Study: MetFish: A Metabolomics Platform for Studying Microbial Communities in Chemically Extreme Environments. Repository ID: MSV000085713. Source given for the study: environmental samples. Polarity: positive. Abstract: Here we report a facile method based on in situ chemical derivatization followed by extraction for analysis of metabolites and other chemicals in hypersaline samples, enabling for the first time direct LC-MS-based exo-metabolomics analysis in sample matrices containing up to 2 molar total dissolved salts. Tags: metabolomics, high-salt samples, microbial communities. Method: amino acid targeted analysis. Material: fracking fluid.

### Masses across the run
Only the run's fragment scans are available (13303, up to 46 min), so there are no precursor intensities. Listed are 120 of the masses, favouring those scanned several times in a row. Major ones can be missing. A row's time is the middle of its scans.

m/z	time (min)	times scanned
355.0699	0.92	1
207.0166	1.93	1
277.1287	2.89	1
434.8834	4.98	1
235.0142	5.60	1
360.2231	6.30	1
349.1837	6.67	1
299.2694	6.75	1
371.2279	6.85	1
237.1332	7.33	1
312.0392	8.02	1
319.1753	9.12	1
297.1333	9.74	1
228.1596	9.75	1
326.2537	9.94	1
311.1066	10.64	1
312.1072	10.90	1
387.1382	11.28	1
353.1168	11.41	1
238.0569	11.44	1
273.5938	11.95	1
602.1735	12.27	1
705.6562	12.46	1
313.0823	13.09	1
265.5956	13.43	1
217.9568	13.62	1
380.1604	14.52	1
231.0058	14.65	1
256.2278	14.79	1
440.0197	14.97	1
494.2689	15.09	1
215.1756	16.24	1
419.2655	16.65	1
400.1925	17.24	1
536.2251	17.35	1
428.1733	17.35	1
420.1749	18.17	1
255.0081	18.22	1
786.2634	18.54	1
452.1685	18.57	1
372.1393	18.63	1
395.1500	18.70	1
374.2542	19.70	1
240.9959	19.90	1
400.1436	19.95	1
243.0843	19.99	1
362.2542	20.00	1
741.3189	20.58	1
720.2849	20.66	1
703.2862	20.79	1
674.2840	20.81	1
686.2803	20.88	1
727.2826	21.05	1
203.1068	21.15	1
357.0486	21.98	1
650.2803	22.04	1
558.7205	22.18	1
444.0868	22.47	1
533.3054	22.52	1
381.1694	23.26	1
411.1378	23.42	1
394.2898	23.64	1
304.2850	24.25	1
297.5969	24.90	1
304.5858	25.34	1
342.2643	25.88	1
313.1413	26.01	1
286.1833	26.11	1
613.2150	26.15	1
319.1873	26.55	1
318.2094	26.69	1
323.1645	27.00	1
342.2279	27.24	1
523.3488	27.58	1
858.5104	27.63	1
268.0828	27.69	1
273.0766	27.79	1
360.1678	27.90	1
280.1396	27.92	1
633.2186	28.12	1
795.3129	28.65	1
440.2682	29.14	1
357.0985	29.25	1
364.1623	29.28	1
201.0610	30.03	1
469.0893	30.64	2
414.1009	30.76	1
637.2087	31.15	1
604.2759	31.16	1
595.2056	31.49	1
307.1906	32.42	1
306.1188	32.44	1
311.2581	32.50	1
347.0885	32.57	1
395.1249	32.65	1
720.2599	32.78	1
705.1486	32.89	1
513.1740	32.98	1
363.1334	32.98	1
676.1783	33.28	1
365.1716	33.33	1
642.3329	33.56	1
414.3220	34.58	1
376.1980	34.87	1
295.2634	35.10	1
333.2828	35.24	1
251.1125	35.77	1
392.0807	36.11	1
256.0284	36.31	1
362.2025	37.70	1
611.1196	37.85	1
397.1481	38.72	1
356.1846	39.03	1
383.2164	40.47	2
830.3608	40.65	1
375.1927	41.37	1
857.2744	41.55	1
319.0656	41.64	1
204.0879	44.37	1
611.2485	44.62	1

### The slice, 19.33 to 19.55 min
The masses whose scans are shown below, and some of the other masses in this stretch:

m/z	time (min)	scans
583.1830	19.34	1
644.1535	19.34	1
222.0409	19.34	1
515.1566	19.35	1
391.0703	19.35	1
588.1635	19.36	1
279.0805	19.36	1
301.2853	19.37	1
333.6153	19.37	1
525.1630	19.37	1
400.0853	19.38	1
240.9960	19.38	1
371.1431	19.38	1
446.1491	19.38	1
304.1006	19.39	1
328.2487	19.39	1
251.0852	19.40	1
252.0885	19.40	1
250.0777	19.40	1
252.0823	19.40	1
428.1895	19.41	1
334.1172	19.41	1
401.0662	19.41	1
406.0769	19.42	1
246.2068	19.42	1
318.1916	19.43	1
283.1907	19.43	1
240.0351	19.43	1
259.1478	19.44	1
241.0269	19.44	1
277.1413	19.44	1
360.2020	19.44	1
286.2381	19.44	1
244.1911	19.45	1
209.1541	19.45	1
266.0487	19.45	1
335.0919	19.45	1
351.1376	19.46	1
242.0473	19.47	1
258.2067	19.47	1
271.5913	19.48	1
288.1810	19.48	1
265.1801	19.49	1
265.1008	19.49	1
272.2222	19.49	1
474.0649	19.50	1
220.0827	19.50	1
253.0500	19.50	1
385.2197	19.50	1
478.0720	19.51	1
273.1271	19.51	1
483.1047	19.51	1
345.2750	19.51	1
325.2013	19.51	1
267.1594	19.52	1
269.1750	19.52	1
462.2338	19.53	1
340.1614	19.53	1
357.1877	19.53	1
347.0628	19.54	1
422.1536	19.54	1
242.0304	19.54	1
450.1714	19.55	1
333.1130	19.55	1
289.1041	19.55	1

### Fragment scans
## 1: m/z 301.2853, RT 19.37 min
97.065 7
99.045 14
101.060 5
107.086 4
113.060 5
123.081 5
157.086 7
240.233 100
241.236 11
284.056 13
Ion C17H37N2O2+, likely [M+H]+ of C17H36N2O2; structure open.
Peak formulas, by exact mass: 240.233 C15H30NO+ (loss of C2H7NO) | 123.081 C8H11O+ | 113.060 C6H9O2+ | 107.086 C8H11+ | 101.060 C5H9O2+ | 99.045 C5H7O2+ | 97.065 C6H9O+

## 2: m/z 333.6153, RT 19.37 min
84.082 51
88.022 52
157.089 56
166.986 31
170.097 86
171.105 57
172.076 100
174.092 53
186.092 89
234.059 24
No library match. No formula scored well. Low-mass fragments fit 84.082 C5H10N+. Often a marker: 84.082 (lysine or pipecolate immonium); isomers are possible.

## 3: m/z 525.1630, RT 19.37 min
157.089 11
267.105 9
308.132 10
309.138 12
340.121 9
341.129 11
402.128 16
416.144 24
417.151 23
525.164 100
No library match. No formula scored well.

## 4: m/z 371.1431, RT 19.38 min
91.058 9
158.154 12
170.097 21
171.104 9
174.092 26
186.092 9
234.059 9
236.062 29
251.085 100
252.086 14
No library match. Tentative formulas, best first: C20H23N2O3S+, score 0.76. If right, neutral C20H22N2O3S, [M+H]+. If C20H23N2O3S+: assigned product ions: 251.085 C12H15N2O2S+, 234.059 C12H12NO2S+, 186.092 C12H12NO+, 91.058 C4H11S+.

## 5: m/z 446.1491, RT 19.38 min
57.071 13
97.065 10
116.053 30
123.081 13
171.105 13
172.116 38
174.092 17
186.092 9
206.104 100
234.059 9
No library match. Tentative formulas, best first: C19H28NO9S+, score 0.74. If C19H28NO9S+: assigned product ions: 234.059 C12H12NO2S+, 206.104 C8H16NO5+, 186.092 C12H12NO+, 172.116 C9H18NS+, 123.081 C8H11O+, 97.065 C6H9O+, 57.071 C4H9+.

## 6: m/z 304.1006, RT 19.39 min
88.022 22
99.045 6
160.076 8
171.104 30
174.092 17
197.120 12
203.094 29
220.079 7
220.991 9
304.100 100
Tentative composition C16H18NO3S+.
Peak formulas, by exact mass: 304.100 precursor | 220.079 C12H14NOS+ (loss of C4H4O2) | 203.094 C12H13NO2+• | 197.120 C14H15N+• | 160.076 C10H10NO+ (loss of C6H8O2S) | 99.045 C5H7O2+ | 88.022 C3H6NS+

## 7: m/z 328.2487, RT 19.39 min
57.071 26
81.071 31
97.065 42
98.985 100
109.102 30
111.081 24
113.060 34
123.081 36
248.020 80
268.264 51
Tentative composition C18H34NO4+.
Peak formulas, by exact mass: 123.081 C8H11O+ | 113.060 C6H9O2+ | 111.081 C7H11O+ | 109.102 C8H13+ | 97.065 C6H9O+ | 81.071 C6H9+ | 57.071 C4H9+
Structure candidates for C18H33NO4 [M+H]+, most likely first: 9-nitrooctadecenoic acid, CCCCCCCCC=C(CCCCCCCC(=O)O)[N+](=O)[O-], p=0.20 | other, p=0.80

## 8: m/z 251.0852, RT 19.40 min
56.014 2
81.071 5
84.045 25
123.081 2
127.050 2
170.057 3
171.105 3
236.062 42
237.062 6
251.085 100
Ion formula C12H15N2O2S+; adduct and structure open. Likely class: Naphthalenes.
Peak formulas, by exact mass: 251.085 precursor | 236.062 C11H12N2O2S+• | 127.050 C5H7N2O2+ (loss of C7H8S) | 123.081 C8H11O+ (loss of C4H4N2OS) | 84.045 C4H6NO+ (loss of C8H9NOS) | 81.071 C6H9+ (loss of C6H6N2O2S) | 56.014 C2H2NO+ (loss of C10H13NOS)

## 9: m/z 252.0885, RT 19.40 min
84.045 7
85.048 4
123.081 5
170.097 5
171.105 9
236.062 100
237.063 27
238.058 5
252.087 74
[M+H]+ of C12H14N2O2S, probably Dansylamide, CN(C)c1cccc2c(S(N)(=O)=O)cccc12. Likely class: Naphthalenes. The selected precursor is its M+1 isotope peak.

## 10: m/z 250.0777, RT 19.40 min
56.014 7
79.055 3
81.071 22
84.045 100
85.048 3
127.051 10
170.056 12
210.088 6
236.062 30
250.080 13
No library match. No formula scored well.

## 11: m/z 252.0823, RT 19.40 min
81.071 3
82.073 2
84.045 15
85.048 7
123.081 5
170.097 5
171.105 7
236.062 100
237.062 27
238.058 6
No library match. No formula scored well. Low-mass fragments fit 84.045 C4H6NO+.

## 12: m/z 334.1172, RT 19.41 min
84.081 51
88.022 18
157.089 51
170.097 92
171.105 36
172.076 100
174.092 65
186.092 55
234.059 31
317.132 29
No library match. No formula scored well. Low-mass fragments fit 84.081 C5H10N+. Often a marker: 84.081 (lysine or pipecolate immonium); isomers are possible.

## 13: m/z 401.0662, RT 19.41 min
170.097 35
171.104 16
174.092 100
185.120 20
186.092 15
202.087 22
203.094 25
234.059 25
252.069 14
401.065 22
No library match. No formula scored well.

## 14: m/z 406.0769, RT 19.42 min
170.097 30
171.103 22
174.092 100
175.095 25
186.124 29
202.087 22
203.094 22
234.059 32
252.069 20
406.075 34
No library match. No formula scored well.

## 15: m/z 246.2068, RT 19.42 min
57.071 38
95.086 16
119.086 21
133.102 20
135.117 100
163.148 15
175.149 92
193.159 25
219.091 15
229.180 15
Ion formula C13H28NO3+; adduct and structure open.
Peak formulas, by exact mass: 229.180 C13H25O3+ (loss of NH3) | 193.159 C13H21O+ (loss of 2 H2O + NH3) | 175.149 C13H19+ | 163.148 C12H19+ | 135.117 C10H15+ | 133.102 C10H13+ | 119.086 C9H11+ | 95.086 C7H11+ | 57.071 C4H9+ (loss of C9H19NO3)

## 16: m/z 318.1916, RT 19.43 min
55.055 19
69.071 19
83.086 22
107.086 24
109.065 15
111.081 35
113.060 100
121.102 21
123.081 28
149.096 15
Ion C15H28NO6+, likely [M+NH4]+ of C15H24O6; structure open.
Peak formulas, by exact mass: 149.096 C10H13O+ | 123.081 C8H11O+ (loss of C7H17NO5) | 121.102 C9H13+ (loss of C6H15NO6) | 113.060 C6H9O2+ | 111.081 C7H11O+ | 109.065 C7H9O+ | 107.086 C8H11+ | 83.086 C6H11+ | 69.071 C5H9+ | 55.055 C4H7+

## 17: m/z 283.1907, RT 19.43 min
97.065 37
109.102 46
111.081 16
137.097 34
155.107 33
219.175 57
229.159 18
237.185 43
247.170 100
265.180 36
Ion formula C16H27O4+; adduct and structure open.
Peak formulas, by exact mass: 247.170 C16H23O2+ (loss of 2 H2O) | 237.185 C15H25O2+ (loss of CH2O2) | 229.159 C16H21O+ (loss of 3 H2O) | 219.175 C15H23O+ (loss of CH2O2 + H2O) | 155.107 C9H15O2+ (loss of C7H12O2) | 137.097 C9H13O+ (loss of C7H14O3) | 111.081 C7H11O+ (loss of C9H16O3) | 109.102 C8H13+ (loss of C8H14O4) | 97.065 C6H9O+ (loss of C10H18O3)

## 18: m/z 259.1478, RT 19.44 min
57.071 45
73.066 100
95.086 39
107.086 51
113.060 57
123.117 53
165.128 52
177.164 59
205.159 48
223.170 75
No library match. No formula scored well. Low-mass fragments fit 123.117 C9H15+, 113.060 C6H9O2+, 107.086 C8H11+, 95.086 C7H11+, 73.066 C4H9O+, 57.071 C4H9+.

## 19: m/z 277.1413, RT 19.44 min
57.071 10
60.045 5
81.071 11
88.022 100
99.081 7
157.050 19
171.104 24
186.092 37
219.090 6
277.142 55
Ion formula C14H22NaO4+; adduct and structure open. This ion alone may not settle the call. Much of the strong signal is not assigned to this ion.

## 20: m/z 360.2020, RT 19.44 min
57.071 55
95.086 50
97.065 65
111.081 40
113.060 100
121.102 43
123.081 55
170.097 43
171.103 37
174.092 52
Tentative composition C17H30NO7+.
Peak formulas, by exact mass: 123.081 C8H11O+ | 121.102 C9H13+ | 113.060 C6H9O2+ | 111.081 C7H11O+ | 97.065 C6H9O+ | 95.086 C7H11+ | 57.071 C4H9+

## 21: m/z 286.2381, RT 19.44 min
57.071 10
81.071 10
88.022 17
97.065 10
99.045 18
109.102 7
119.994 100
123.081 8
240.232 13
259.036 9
Tentative composition C16H32NO3+. Much of the strong signal is not assigned to this ion.

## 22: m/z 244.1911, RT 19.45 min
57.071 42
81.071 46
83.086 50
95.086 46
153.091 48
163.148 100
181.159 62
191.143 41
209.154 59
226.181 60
Ion formula C13H26NO3+; adduct and structure open.
Peak formulas, by exact mass: 226.181 C13H24NO2+ (loss of H2O) | 209.154 C13H21O2+ (loss of H2O + NH3) | 191.143 C13H19O+ (loss of 2 H2O + NH3) | 181.159 C12H21O+ (loss of CH5NO2) | 163.148 C12H19+ | 95.086 C7H11+ (loss of C6H15NO3) | 83.086 C6H11+ (loss of C7H15NO3) | 81.071 C6H9+ (loss of C7H17NO3) | 57.071 C4H9+ (loss of C9H17NO3)

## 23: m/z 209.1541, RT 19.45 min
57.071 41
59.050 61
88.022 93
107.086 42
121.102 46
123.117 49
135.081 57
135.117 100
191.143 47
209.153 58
Ion formula C13H21O2+; adduct and structure open.
Peak formulas, by exact mass: 209.153 precursor | 191.143 C13H19O+ (loss of H2O) | 135.117 C10H15+ (loss of C3H6O2) | 135.081 C9H11O+ (loss of C4H10O) | 123.117 C9H15+ (loss of C4H6O2) | 121.102 C9H13+ (loss of C4H8O2) | 107.086 C8H11+ (loss of C5H10O2) | 59.050 C3H7O+ (loss of C10H14O) | 57.071 C4H9+ (loss of C9H12O2)

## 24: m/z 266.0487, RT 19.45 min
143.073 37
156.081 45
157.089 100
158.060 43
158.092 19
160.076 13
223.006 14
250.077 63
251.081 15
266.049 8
Tentative composition C12H12NO4S+.
Peak formulas, by exact mass: 266.049 precursor | 160.076 C10H10NO+ (loss of C2H2O3S) | 158.060 C10H8NO+ (loss of C2H4O3S) | 157.089 C11H11N+• | 156.081 C11H10N+ (loss of CH2O4S) | 143.073 C10H9N+•

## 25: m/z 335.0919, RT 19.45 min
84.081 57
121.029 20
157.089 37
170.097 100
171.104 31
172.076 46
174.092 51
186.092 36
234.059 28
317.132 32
Likely calcium adduct ion: CaC15H18N3O2Na+.

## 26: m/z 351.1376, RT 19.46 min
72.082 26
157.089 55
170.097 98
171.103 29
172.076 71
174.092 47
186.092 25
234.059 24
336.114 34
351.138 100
Ion C17H23N2O4S+, likely [M+H]+ of C17H22N2O4S; structure open. Likely class: Naphthalenes.
Peak formulas, by exact mass: 351.138 precursor | 336.114 C16H20N2O4S+• | 234.059 C12H12NO2S+ (loss of C5H11NO2) | 186.092 C12H12NO+ (loss of C5H11NO3S) | 172.076 C11H10NO+ (loss of C6H13NO3S) | 157.089 C11H11N+• | 72.082 C4H10N+
Structure candidates for C17H22N2O4S [M+H]+, most likely first: CC(C)C(NS(=O)(=O)c1cccc2c(N(C)C)cccc12)C(=O)O, p=0.46 | CCCC(NS(=O)(=O)c1cccc2c(N(C)C)cccc12)C(=O)O, p=0.05 | other, p=0.49

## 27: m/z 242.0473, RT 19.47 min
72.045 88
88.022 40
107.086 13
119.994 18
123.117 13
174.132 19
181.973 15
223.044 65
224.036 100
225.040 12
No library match. No formula scored well. Low-mass fragments fit 107.086 C8H11+, 72.045 C3H6NO+.

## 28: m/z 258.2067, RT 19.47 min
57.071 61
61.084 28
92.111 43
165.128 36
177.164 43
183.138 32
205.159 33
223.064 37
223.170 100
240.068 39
Ion C14H28NO3+, likely [M+NH4]+ of C14H24O3; structure open.
Peak formulas, by exact mass: 223.170 C14H23O2+ (loss of H2O + NH3) | 205.159 C14H21O+ (loss of 2 H2O + NH3) | 183.138 C11H19O2+ (loss of C3H9NO) | 177.164 C13H21+ | 165.128 C11H17O+ | 57.071 C4H9+

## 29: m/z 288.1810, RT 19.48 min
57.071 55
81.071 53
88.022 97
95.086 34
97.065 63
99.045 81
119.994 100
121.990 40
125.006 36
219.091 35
Tentative composition C14H26NO5+.
Peak formulas, by exact mass: 119.994 C2H2NO5+ (loss of C12H24) | 99.045 C5H7O2+ (loss of C9H19NO3) | 97.065 C6H9O+ (loss of C8H17NO4) | 95.086 C7H11+ (loss of C7H15NO5) | 81.071 C6H9+ | 57.071 C4H9+

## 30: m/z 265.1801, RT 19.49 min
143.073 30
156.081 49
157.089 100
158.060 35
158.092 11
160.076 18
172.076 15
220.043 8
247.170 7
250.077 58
Ion formula C16H25O3+; adduct and structure open. This ion alone may not settle the call. Much of the strong signal is not assigned to this ion.

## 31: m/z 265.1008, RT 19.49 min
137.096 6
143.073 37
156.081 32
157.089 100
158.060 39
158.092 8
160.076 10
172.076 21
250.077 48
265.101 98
Ion C13H17N2O2S+, likely [M+H]+ of C13H16N2O2S; structure open. Likely class: Naphthalenes.
Peak formulas, by exact mass: 265.101 precursor | 250.077 C12H14N2O2S+• | 172.076 C11H10NO+ (loss of C2H7NOS) | 160.076 C10H10NO+ (loss of C3H7NOS) | 158.060 C10H8NO+ (loss of C3H9NOS) | 157.089 C11H11N+• | 156.081 C11H10N+ (loss of C2H7NO2S) | 143.073 C10H9N+• | 137.096 C9H13O+ (loss of C4H4N2OS)

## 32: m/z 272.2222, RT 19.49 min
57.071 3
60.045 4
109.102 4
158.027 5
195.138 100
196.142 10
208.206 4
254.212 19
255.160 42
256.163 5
Ion formula C15H30NO3+; adduct and structure open.
Peak formulas, by exact mass: 254.212 C15H28NO2+ (loss of H2O) | 208.206 C14H26N+ (loss of CH2O2 + H2O) | 195.138 C12H19O2+ | 109.102 C8H13+ (loss of C7H17NO3)

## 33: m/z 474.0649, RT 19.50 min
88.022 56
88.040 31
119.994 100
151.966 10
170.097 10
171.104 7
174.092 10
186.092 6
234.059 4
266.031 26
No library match. Tentative formulas, best first: C17H20N3O9S2+, score 0.12. Low-mass fragments fit 88.040 C3H6NO2+.

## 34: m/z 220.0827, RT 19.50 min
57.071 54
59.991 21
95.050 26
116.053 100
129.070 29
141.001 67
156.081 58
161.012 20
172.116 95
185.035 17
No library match. No formula scored well. Low-mass fragments fit 57.071 C4H9+.

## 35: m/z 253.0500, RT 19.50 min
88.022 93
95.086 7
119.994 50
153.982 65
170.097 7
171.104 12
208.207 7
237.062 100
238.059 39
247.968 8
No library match. No formula scored well.

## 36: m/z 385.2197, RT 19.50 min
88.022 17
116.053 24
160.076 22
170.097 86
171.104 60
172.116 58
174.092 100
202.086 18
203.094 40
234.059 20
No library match. No formula scored well.

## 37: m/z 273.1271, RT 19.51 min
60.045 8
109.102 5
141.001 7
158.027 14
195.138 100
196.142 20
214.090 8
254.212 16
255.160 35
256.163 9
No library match. No formula scored well. Low-mass fragments fit 109.102 C8H13+, 60.045 C2H6NO+.

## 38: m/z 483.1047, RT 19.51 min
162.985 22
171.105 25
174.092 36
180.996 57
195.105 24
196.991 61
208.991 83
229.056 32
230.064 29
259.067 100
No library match. Tentative formulas, best first: C24H23N2O5S2+, score 0.32.

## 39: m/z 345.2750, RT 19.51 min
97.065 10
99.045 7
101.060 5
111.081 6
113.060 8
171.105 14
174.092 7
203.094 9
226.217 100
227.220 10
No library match. Tentative formulas, best first: C18H37N2O4+, score 0.44. Low-mass fragments fit 113.060 C6H9O2+, 111.081 C7H11O+, 101.060 C5H9O2+, 99.045 C5H7O2+, 97.065 C6H9O+.

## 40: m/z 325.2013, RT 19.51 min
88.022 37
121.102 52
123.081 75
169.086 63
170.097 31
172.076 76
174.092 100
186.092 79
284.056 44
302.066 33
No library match. No formula scored well. Low-mass fragments fit 123.081 C8H11O+, 121.102 C9H13+.

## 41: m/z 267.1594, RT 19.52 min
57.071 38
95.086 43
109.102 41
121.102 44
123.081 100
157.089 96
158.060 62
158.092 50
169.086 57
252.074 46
Ion formula C15H23O4+; adduct and structure open.
Peak formulas, by exact mass: 169.086 C9H13O3+ (loss of C6H10O) | 123.081 C8H11O+ (loss of C7H12O3) | 121.102 C9H13+ (loss of C6H10O4) | 109.102 C8H13+ (loss of C7H10O4) | 95.086 C7H11+ (loss of C8H12O4) | 57.071 C4H9+

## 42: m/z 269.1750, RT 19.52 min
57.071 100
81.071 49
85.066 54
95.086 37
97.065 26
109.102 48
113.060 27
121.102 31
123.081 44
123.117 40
Ion C15H25O4+, likely [M+H]+ of C15H24O4; structure open.
Peak formulas, by exact mass: 123.117 C9H15+ (loss of C6H10O4) | 123.081 C8H11O+ (loss of C7H14O3) | 121.102 C9H13+ (loss of C6H12O4) | 113.060 C6H9O2+ (loss of C9H16O2) | 109.102 C8H13+ (loss of C7H12O4) | 97.065 C6H9O+ (loss of C9H16O3) | 95.086 C7H11+ (loss of C8H14O4) | 85.066 C5H9O+ (loss of C10H16O3) | 81.071 C6H9+ (loss of C9H16O4) | 57.071 C4H9+

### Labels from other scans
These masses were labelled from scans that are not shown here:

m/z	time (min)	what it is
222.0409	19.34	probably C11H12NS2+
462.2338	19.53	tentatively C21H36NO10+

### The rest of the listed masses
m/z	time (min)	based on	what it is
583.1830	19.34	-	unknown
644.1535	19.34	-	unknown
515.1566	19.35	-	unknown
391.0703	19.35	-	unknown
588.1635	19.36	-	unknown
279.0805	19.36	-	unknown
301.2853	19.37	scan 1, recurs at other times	probably C17H36N2O2 [M+H]+ (perhaps background, or a peak's tail)
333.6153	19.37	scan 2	unknown
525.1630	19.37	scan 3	unknown
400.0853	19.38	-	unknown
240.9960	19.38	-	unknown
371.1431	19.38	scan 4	unknown
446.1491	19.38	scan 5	unknown
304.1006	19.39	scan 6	tentatively C16H18NO3S+
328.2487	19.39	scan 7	tentatively C18H34NO4+
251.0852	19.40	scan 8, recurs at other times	C12H15N2O2S+ (perhaps background, or a peak's tail)
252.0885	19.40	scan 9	perhaps an isotope peak of C12H15N2O2S+
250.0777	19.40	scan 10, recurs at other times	unknown (perhaps background, or a peak's tail)
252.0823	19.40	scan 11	unknown
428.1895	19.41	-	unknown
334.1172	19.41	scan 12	unknown
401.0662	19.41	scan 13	unknown
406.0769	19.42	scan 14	unknown
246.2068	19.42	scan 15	C13H28NO3+
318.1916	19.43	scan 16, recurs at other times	probably C15H24O6 [M+NH4]+ (perhaps background, or a peak's tail)
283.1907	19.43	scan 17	C16H27O4+
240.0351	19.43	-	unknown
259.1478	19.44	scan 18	unknown
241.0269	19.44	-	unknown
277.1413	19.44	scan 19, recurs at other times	probably C14H22NaO4+ (the spectrum may be mixed) (perhaps background, or a peak's tail)
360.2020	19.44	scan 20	tentatively C17H30NO7+
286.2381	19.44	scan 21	tentatively C16H32NO3+ (the spectrum may be mixed)
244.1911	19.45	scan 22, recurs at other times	C13H26NO3+ (perhaps background, or a peak's tail)
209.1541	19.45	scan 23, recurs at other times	C13H21O2+ (perhaps background, or a peak's tail)
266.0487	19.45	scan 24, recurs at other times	tentatively C12H12NO4S+ (perhaps background, or a peak's tail)
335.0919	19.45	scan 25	probably a calcium adduct ion
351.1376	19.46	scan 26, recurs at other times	probably C17H22N2O4S [M+H]+ (perhaps background, or a peak's tail)
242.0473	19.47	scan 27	unknown
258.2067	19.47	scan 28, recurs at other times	probably C14H24O3 [M+NH4]+ (perhaps background, or a peak's tail)
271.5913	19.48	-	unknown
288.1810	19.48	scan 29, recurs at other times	tentatively C14H26NO5+ (perhaps background, or a peak's tail)
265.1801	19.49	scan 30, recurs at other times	probably C16H25O3+ (the spectrum may be mixed) (perhaps background, or a peak's tail)
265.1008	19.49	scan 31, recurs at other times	probably C13H16N2O2S [M+H]+ (perhaps background, or a peak's tail)
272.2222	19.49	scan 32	C15H30NO3+
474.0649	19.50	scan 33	unknown
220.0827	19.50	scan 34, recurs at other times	unknown (perhaps background, or a peak's tail)
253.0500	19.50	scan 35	unknown
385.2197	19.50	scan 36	unknown
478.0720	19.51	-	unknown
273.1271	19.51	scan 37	unknown
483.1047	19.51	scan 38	unknown
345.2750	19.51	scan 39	unknown
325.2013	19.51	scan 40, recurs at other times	unknown (perhaps background, or a peak's tail)
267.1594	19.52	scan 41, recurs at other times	C15H23O4+ (perhaps background, or a peak's tail)
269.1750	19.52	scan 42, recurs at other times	probably C15H24O4 [M+H]+ (perhaps background, or a peak's tail)
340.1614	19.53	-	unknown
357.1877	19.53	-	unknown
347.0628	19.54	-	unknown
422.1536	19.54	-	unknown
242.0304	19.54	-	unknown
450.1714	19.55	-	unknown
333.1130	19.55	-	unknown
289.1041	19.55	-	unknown